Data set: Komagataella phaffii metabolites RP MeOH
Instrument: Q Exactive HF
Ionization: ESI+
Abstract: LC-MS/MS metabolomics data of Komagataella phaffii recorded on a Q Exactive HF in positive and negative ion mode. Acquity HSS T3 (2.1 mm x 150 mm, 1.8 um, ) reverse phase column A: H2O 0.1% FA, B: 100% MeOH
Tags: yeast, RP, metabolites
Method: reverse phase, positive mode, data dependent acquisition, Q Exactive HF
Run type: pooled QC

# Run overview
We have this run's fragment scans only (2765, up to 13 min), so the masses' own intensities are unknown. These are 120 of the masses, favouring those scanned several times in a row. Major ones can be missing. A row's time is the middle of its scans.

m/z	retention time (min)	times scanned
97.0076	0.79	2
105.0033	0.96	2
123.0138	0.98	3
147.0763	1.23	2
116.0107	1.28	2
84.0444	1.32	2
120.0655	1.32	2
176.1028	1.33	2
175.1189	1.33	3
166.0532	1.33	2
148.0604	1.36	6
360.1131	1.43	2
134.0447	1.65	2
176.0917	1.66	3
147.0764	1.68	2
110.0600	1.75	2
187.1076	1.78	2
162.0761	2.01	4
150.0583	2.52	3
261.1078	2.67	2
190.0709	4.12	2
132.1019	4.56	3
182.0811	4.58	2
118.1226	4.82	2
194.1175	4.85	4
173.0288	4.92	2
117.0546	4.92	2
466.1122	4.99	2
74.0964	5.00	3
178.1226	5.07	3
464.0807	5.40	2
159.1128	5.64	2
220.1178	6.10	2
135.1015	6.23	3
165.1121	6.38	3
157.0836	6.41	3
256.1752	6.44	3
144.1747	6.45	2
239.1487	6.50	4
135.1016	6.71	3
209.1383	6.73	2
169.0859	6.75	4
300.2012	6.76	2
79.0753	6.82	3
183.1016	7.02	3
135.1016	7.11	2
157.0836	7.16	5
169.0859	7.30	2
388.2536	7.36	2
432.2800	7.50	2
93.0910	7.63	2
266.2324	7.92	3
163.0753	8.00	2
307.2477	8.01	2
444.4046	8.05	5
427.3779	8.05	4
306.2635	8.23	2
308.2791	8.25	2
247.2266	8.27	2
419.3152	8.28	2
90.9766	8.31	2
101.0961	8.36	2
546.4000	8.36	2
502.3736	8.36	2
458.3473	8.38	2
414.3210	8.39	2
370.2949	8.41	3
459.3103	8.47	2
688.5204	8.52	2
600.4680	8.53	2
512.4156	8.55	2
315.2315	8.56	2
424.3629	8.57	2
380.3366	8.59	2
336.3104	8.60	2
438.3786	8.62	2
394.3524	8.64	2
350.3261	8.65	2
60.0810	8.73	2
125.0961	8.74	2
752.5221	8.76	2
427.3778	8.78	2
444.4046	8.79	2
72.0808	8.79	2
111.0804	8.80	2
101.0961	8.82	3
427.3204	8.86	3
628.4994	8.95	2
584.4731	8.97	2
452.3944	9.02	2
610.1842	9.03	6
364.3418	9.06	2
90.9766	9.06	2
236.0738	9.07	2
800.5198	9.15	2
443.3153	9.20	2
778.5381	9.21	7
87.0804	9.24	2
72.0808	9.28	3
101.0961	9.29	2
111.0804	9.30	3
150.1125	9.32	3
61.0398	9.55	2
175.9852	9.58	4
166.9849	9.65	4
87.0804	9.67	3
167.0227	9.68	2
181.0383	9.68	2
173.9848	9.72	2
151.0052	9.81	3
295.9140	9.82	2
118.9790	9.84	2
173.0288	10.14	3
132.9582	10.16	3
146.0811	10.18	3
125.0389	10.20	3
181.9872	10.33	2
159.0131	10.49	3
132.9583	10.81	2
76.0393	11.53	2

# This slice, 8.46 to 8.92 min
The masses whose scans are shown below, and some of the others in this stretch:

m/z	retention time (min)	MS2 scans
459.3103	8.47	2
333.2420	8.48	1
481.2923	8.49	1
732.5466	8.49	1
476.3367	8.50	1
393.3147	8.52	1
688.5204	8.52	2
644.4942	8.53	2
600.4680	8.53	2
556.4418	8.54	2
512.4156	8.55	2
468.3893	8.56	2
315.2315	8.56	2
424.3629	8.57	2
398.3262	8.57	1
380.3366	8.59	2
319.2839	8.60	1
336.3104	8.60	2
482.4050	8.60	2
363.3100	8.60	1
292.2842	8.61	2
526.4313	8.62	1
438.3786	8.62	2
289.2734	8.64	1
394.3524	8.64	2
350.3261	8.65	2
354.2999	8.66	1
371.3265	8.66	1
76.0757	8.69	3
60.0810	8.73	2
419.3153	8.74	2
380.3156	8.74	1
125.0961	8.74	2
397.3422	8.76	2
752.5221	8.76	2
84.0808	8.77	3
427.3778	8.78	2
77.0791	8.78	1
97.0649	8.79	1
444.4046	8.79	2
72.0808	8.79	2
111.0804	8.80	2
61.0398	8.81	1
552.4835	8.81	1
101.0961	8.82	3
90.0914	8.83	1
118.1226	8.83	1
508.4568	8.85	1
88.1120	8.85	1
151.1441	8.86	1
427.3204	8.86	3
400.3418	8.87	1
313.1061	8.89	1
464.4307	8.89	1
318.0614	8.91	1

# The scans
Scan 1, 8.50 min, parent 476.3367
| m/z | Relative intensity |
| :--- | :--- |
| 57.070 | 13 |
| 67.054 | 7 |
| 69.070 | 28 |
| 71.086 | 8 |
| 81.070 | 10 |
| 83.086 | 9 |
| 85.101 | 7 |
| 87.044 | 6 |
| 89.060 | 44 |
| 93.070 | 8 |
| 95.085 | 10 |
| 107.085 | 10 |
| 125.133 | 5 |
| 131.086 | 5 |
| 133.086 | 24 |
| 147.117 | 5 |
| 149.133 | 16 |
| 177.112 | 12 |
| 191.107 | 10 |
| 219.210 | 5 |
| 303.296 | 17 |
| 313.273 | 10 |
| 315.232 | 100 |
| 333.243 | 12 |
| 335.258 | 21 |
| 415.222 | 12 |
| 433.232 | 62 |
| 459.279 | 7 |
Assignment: Tentative composition C28H46NO5+.
Ranked candidates for C28H42O5 [M+NH4]+: Chaxine B, CC(C)C(C)C=CC(C)C1CCC2C(=CC(=O)OC3(C)CCC(O)CC3=O)C(=O)CCC21C, p=0.10 | not listed, p=0.90
Peak assignments: 335.258 C21H35O3+ | 333.243 C21H33O3+ | 315.232 C21H31O2+ | 313.273 C19H37O3+ | 219.210 C16H27+ | 191.107 C12H15O2+ | 149.133 C11H17+ | 147.117 C11H15+ | 131.086 C10H11+ | 125.133 C9H17+ | 107.085 C8H11+ | 95.085 C7H11+ | 93.070 C7H9+ | 87.044 C4H7O2+ | 85.101 C6H13+ | 83.086 C6H11+ | 81.070 C6H9+ | 71.086 C5H11+ | 69.070 C5H9+ | 67.054 C5H7+ | 57.070 C4H9+

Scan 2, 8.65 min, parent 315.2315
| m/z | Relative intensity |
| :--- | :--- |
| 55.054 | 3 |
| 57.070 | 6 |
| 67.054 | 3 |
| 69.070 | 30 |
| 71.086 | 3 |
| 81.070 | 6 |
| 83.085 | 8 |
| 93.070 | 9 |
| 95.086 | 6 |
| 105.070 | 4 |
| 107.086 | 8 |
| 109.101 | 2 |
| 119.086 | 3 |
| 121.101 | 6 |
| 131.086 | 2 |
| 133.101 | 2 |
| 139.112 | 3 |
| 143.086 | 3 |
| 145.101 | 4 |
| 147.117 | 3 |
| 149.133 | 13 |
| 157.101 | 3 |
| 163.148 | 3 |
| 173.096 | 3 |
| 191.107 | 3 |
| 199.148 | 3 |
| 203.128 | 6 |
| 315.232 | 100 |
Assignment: Composition C21H31O2+; not identified further.
Peak assignments: 315.232 precursor | 199.148 C15H19+ | 191.107 C12H15O2+ | 173.096 C12H13O+ | 163.148 C12H19+ | 157.101 C12H13+ | 149.133 C11H17+ | 147.117 C11H15+ | 145.101 C11H13+ | 143.086 C11H11+ | 139.112 C9H15O+ | 133.101 C10H13+ | 131.086 C10H11+ | 121.101 C9H13+ | 119.086 C9H11+ | 109.101 C8H13+ | 107.086 C8H11+ | 105.070 C8H9+ | 95.086 C7H11+ | 93.070 C7H9+ | 83.085 C6H11+ | 81.070 C6H9+ | 71.086 C5H11+ | 69.070 C5H9+ | 67.054 C5H7+ | 57.070 C4H9+ | 55.054 C4H7+

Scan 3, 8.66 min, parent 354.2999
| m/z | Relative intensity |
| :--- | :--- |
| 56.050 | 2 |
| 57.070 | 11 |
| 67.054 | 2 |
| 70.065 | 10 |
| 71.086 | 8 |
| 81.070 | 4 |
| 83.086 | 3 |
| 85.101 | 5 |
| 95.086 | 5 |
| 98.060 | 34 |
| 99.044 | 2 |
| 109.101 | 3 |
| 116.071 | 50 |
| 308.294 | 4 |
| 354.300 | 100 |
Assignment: Level 3: related to the [M+H]+ ion of GABA-C16:0, CCCCCCCCCCCCCCCC(=O)NCCCC(=O)O, with +C (+12.0000 Da). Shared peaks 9, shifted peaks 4. Likely C21H39NO3, observed as [M+H]+. The formula is firmer than the structure.
Peak assignments: 354.300 precursor | 116.071 C5H10NO2+ | 109.101 C8H13+ | 99.044 C5H7O2+ | 98.060 C5H8NO+ | 95.086 C7H11+ | 85.101 C6H13+ | 83.086 C6H11+ | 81.070 C6H9+ | 71.086 C5H11+ | 67.054 C5H7+ | 57.070 C4H9+

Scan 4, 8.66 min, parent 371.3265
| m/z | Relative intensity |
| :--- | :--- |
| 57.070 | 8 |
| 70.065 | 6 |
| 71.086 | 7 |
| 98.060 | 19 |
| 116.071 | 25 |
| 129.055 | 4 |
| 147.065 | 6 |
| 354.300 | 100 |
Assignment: Elutes with scan 3, and the two masses fit one molecule, C21H39NO3, as [M+H]+ there and [M+NH4]+ here. That would make the ion C21H43N2O3+.
Peak assignments: 354.300 C21H40NO3+ (loss of NH3) | 129.055 C6H9O3+ | 116.071 C5H10NO2+ | 98.060 C5H8NO+ | 71.086 C5H11+ | 70.065 C4H8N+ | 57.070 C4H9+

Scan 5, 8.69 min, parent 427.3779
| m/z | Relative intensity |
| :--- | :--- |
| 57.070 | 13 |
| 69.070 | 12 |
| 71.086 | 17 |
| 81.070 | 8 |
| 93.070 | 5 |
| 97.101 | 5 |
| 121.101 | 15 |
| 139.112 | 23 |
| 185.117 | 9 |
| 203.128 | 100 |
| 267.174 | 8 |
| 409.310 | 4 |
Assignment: Ion C26H51O4+, likely [M+H]+ of C26H50O4; structure open.
Ranked candidates for C26H50O4 [M+H]+: bis (2ethylhexyl) sebacate, CCCCC(CC)COC(=O)CCCCCCCCC(=O)OCC(CC)CCCC, p=0.11 | Dioctyl sebacate, CCCCCCCCOC(=O)CCCCCCCCC(=O)OCCCCCCCC, p=0.08 | not listed, p=0.81
Peak assignments: 203.128 C10H19O4+ | 185.117 C10H17O3+ | 139.112 C9H15O+ | 121.101 C9H13+ | 97.101 C7H13+ | 93.070 C7H9+ | 81.070 C6H9+ | 71.086 C5H11+ | 69.070 C5H9+ | 57.070 C4H9+

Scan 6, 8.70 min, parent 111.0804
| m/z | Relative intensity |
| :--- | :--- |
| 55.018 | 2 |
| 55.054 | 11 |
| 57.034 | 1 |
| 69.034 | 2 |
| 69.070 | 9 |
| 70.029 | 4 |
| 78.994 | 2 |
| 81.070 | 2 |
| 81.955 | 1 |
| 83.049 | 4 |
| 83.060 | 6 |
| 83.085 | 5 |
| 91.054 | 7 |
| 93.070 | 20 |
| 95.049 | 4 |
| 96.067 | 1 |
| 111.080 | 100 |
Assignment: Composition C7H11O+; not identified further.
Peak assignments: 111.080 precursor | 95.049 C6H7O+ (loss of CH4) | 93.070 C7H9+ (loss of H2O) | 83.085 C6H11+ (loss of CO) | 83.049 C5H7O+ (loss of C2H4) | 81.070 C6H9+ (loss of CH2O) | 69.070 C5H9+ (loss of C2H2O) | 69.034 C4H5O+ (loss of C3H6) | 57.034 C3H5O+ (loss of C4H6) | 55.054 C4H7+ (loss of C3H4O) | 55.018 C3H3O+ (loss of C4H8)

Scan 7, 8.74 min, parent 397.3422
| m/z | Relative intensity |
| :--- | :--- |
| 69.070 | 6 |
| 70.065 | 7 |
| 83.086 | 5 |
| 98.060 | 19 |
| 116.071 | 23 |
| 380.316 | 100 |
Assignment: Composition C23H45N2O3+; not identified further.
Peak assignments: 380.316 C23H42NO3+ (loss of NH3) | 116.071 C5H10NO2+ | 98.060 C5H8NO+ | 83.086 C6H11+ | 70.065 C4H8N+ | 69.070 C5H9+

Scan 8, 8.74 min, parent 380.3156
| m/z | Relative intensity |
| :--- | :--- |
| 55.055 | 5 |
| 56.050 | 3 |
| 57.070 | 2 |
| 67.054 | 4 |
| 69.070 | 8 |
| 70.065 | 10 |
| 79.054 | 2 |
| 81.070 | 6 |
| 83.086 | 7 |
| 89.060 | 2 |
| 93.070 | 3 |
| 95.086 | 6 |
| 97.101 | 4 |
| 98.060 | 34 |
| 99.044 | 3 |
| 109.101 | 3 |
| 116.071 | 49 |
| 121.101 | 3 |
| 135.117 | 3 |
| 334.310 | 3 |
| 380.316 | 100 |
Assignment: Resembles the [M+H]+ spectrum of FA 18:1 amide of homoserine lactone (m/z 366.3003); the precursor differs by +CH2. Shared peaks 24, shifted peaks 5. Formula C23H41NO3, [M+H]+. Treat the relationship as a lead only.
Peak assignments: 380.316 precursor | 334.310 C22H40NO+ (loss of CH2O2) | 135.117 C10H15+ | 121.101 C9H13+ | 116.071 C5H10NO2+ | 109.101 C8H13+ | 99.044 C5H7O2+ | 98.060 C5H8NO+ | 97.101 C7H13+ | 95.086 C7H11+ | 93.070 C7H9+ | 83.086 C6H11+ | 81.070 C6H9+ | 79.054 C6H7+ | 70.065 C4H8N+ | 69.070 C5H9+ | 67.054 C5H7+ | 57.070 C4H9+ | 56.050 C3H6N+ | 55.055 C4H7+

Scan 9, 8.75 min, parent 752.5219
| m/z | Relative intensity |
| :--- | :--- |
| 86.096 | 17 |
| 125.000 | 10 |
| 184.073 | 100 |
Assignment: Fragments are those of a phosphatidylcholine. Mass fits PC 34:5, C42H74NO8P, as [M+H]+. Only the total of carbons and double bonds is known.
Peak assignments: 184.073 C5H15NO4P+ | 125.000 C2H6O4P+ | 86.096 C5H12N+

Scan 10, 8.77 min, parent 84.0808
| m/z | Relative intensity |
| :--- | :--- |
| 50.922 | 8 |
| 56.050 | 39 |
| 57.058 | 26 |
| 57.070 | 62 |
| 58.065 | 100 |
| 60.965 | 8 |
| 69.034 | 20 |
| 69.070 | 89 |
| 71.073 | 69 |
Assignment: Composition C5H10N+; not identified further.
Peak assignments: 58.065 C3H8N+ (loss of C2H2) | 57.070 C4H9+ (loss of HCN) | 56.050 C3H6N+ (loss of C2H4)

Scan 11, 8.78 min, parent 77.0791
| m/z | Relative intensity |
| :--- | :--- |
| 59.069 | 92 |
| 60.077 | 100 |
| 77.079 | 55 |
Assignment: Composition C3H10NO+; not identified further. The selected precursor is its M+1 isotope peak.

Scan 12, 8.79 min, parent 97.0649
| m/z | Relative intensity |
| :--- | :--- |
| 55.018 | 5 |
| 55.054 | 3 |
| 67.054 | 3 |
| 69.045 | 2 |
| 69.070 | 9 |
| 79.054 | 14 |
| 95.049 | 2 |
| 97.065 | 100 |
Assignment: Composition C6H9O+; not identified further.
Peak assignments: 97.065 precursor | 79.054 C6H7+ (loss of H2O) | 69.070 C5H9+ (loss of CO) | 67.054 C5H7+ (loss of CH2O) | 55.054 C4H7+ (loss of C2H2O) | 55.018 C3H3O+ (loss of C3H6)

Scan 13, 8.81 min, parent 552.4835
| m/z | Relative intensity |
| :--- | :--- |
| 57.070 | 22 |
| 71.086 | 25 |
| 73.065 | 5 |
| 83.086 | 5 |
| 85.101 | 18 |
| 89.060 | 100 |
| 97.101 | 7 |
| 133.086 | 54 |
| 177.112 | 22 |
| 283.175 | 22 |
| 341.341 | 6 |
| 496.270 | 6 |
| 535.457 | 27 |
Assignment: [M+NH4]+ of C30H62O7; a weak lead is CCCCCCCCCCCCCCCCCCOCCOCCOCCOCCOCCOCCO or something close to it. Class: Organooxygen compounds.
Peak assignments: 535.457 C30H63O7+ (loss of NH3) | 283.175 C12H27O7+ | 97.101 C7H13+ | 85.101 C6H13+ | 83.086 C6H11+ | 73.065 C4H9O+ | 71.086 C5H11+ | 57.070 C4H9+

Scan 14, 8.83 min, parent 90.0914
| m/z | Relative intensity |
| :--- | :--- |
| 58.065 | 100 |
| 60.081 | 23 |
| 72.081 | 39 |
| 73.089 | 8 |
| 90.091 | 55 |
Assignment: Ion C4H12NO+, likely [M+H]+ of C4H11NO; structure open.
Ranked candidates for C4H11NO [M+H]+: Diethylhydroxylamine, CCN(O)CC, p=0.23 | not listed, p=0.77
Peak assignments: 90.091 precursor | 72.081 C4H10N+ (loss of H2O) | 60.081 C3H10N+ (loss of CH2O) | 58.065 C3H8N+ (loss of CH4O)

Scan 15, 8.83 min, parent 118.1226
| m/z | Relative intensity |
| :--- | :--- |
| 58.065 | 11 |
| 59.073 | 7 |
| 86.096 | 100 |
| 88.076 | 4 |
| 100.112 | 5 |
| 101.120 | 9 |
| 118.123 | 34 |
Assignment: Composition C6H16NO+; not identified further.
Peak assignments: 118.123 precursor | 100.112 C6H14N+ (loss of H2O) | 88.076 C4H10NO+ (loss of C2H6) | 86.096 C5H12N+ (loss of CH4O) | 58.065 C3H8N+ (loss of C3H8O)

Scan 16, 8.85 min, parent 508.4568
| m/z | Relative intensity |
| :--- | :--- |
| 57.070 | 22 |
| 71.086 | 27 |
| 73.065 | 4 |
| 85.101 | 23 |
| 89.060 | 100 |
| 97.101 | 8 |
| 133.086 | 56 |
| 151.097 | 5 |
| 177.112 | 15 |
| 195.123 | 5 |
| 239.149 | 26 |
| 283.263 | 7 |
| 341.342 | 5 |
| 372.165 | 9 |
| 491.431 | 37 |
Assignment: [M+NH4]+ of C28H58O6; a weak lead is 2-[2-[2-[2-(2-octadecoxyethoxy)ethoxy]ethoxy]ethoxy]ethanol, CCCCCCCCCCCCCCCCCCOCCOCCOCCOCCOCCO or something close to it.
Peak assignments: 491.431 C28H59O6+ (loss of NH3) | 239.149 C10H23O6+ | 195.123 C8H19O5+ | 151.097 C6H15O4+ | 97.101 C7H13+ | 85.101 C6H13+ | 73.065 C4H9O+ | 71.086 C5H11+ | 57.070 C4H9+

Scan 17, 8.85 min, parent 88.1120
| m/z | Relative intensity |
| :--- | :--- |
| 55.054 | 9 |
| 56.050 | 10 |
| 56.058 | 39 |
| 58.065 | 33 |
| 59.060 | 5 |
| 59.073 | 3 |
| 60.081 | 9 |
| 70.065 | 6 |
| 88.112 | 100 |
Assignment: Composition C5H14N+; not identified further.

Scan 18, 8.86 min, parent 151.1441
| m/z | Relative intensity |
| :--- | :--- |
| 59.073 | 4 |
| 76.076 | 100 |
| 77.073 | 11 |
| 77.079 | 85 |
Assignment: Composition C6H19N2O2+; not identified further.
Peak assignments: 76.076 C3H10NO+ (loss of C3H9NO)

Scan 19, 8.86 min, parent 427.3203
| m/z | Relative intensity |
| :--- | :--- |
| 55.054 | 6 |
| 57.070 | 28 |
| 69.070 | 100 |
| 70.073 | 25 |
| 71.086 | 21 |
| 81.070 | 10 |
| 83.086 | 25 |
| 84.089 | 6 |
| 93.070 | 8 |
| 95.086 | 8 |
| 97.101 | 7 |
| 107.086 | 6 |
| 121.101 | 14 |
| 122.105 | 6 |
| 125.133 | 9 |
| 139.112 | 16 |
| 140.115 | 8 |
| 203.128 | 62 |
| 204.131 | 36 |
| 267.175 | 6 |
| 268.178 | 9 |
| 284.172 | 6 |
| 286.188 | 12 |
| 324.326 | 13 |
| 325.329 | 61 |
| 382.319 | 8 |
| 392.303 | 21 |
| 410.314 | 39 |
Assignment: Tentative composition C28H43O3+. Some main peaks are unassigned, so the spectrum may be mixed.

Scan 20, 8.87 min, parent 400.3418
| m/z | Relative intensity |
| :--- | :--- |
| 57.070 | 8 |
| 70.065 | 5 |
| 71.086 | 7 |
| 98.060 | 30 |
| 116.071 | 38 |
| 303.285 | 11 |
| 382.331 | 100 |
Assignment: Composition C23H46NO4+; not identified further.
Peak assignments: 382.331 C23H44NO3+ (loss of H2O) | 116.071 C5H10NO2+ | 98.060 C5H8NO+ | 71.086 C5H11+ | 70.065 C4H8N+ | 57.070 C4H9+

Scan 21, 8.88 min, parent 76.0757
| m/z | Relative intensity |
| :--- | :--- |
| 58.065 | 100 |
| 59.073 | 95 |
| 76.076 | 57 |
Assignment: Composition C3H10NO+; not identified further. May be an in-source fragment.
Peak assignments: 76.076 precursor | 58.065 C3H8N+ (loss of H2O)

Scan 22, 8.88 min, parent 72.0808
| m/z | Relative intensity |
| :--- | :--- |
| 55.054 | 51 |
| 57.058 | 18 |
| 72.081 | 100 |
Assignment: Ion C4H10N+, likely [M+H]+ of C4H9N; structure open.
Ranked candidates: Pyrrolidine, C1CCNC1 as [M+H]+, p=0.41 | 1-amino-2-methylpropan-2-ol, CC(C)(O)CN as [M+H-H2O]+, p=0.05 | not listed, p=0.54
Peak assignments: 72.081 precursor | 55.054 C4H7+ (loss of NH3)

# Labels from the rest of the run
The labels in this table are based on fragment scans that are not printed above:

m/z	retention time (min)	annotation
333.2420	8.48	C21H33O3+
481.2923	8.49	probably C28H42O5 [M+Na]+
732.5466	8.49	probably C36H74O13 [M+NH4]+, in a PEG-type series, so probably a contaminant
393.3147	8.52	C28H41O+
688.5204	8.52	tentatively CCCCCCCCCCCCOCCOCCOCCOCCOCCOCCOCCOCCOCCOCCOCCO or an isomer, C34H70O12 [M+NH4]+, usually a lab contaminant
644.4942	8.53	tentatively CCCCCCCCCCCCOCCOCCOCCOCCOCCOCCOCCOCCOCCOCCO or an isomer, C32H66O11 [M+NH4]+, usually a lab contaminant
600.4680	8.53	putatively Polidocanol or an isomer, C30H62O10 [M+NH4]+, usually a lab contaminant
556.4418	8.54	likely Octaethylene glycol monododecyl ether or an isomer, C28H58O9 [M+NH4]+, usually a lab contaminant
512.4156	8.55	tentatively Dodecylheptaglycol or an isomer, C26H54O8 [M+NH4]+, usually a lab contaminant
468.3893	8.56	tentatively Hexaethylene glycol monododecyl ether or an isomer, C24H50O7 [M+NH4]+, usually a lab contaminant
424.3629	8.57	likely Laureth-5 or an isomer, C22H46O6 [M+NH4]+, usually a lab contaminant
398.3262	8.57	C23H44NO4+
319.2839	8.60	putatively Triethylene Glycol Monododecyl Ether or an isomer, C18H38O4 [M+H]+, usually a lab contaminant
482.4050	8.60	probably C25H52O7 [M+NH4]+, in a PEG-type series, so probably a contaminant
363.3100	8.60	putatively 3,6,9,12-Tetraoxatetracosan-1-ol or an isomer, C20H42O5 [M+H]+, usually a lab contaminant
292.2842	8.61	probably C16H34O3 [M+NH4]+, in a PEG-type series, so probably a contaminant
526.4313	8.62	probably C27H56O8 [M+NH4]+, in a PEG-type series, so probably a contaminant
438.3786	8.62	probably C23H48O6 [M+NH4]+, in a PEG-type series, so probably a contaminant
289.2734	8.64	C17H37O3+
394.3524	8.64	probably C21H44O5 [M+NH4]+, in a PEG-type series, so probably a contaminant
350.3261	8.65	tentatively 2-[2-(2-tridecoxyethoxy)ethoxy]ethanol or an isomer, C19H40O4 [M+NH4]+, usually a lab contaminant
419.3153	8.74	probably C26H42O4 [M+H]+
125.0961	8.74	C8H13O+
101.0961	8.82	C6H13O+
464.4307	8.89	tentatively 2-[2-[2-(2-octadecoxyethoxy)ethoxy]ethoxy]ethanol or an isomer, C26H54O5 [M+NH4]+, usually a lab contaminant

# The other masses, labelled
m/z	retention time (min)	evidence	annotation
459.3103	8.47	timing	probably [M+H]+ of the molecule that gives 481.2923 (C28H42O5)
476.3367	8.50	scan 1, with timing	probably [M+NH4]+ of the molecule that gives 481.2923 (C28H42O5)
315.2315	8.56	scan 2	C21H31O2+
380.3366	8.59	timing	probably [M+NH4]+ of the molecule that gives 363.3100 (putatively 3,6,9,12-Tetraoxatetracosan-1-ol or an isomer), usually a lab contaminant
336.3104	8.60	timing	probably [M+NH4]+ of the molecule that gives 319.2839 (putatively Triethylene Glycol Monododecyl Ether or an isomer), usually a lab contaminant
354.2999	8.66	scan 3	probably C21H39NO3 [M+H]+
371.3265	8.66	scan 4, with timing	probably [M+NH4]+ of the molecule that gives 354.2999 (C21H39NO3)
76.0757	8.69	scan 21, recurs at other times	C3H10NO+ (perhaps background, or a peak's tail)
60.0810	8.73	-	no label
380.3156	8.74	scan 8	probably C23H41NO3 [M+H]+
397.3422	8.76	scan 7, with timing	probably [M+NH4]+ of the molecule that gives 380.3156 (C23H41NO3)
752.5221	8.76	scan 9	PC 34:5, C42H74NO8P [M+H]+
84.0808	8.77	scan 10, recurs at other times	C5H10N+ (perhaps background, or a peak's tail)
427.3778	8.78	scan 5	probably C26H50O4 [M+H]+
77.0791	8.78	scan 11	perhaps an isotope peak of C3H10NO+
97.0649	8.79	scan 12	C6H9O+
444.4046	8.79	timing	probably [M+NH4]+ of the molecule that gives 427.3778 (C26H50O4)
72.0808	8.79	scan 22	probably C4H9N [M+H]+
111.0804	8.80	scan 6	C7H11O+
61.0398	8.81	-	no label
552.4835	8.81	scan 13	tentatively CCCCCCCCCCCCCCCCCCOCCOCCOCCOCCOCCOCCO or an isomer, C30H62O7 [M+NH4]+, usually a lab contaminant
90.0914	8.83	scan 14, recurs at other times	probably C4H11NO [M+H]+ (perhaps background, or a peak's tail)
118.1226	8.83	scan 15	C6H16NO+
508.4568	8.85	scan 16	tentatively 2-[2-[2-[2-(2-octadecoxyethoxy)ethoxy]ethoxy]ethoxy]ethanol or an isomer, C28H58O6 [M+NH4]+, usually a lab contaminant
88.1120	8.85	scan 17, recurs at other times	probably C5H14N+ (perhaps background, or a peak's tail)
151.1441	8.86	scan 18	C6H19N2O2+
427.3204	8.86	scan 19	tentatively C28H43O3+ (the spectrum may be mixed)
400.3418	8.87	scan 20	C23H46NO4+
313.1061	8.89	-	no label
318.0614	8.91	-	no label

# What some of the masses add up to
- At 8.49 min, 3 masses probably come from one molecule, C28H42O5: 481.2923 [M+Na]+, 459.3103 [M+H]+ and 476.3367 [M+NH4]+.
- At 8.60 min, 2 masses probably come from one molecule, putatively Triethylene Glycol Monododecyl Ether or an isomer (C18H38O4), usually a lab contaminant: 319.2839 [M+H]+ and 336.3104 [M+NH4]+.
- At 8.60 min, 2 masses probably come from one molecule, putatively 3,6,9,12-Tetraoxatetracosan-1-ol or an isomer (C20H42O5), usually a lab contaminant: 363.3100 [M+H]+ and 380.3366 [M+NH4]+.
- At 8.66 min, 2 masses probably come from one molecule, C21H39NO3: 354.2999 [M+H]+ and 371.3265 [M+NH4]+.
- At 8.74 min, 2 masses probably come from one molecule, C23H41NO3: 380.3156 [M+H]+ and 397.3422 [M+NH4]+.
- At 8.78 min, 2 masses probably come from one molecule, C26H50O4: 427.3778 [M+H]+ and 444.4046 [M+NH4]+.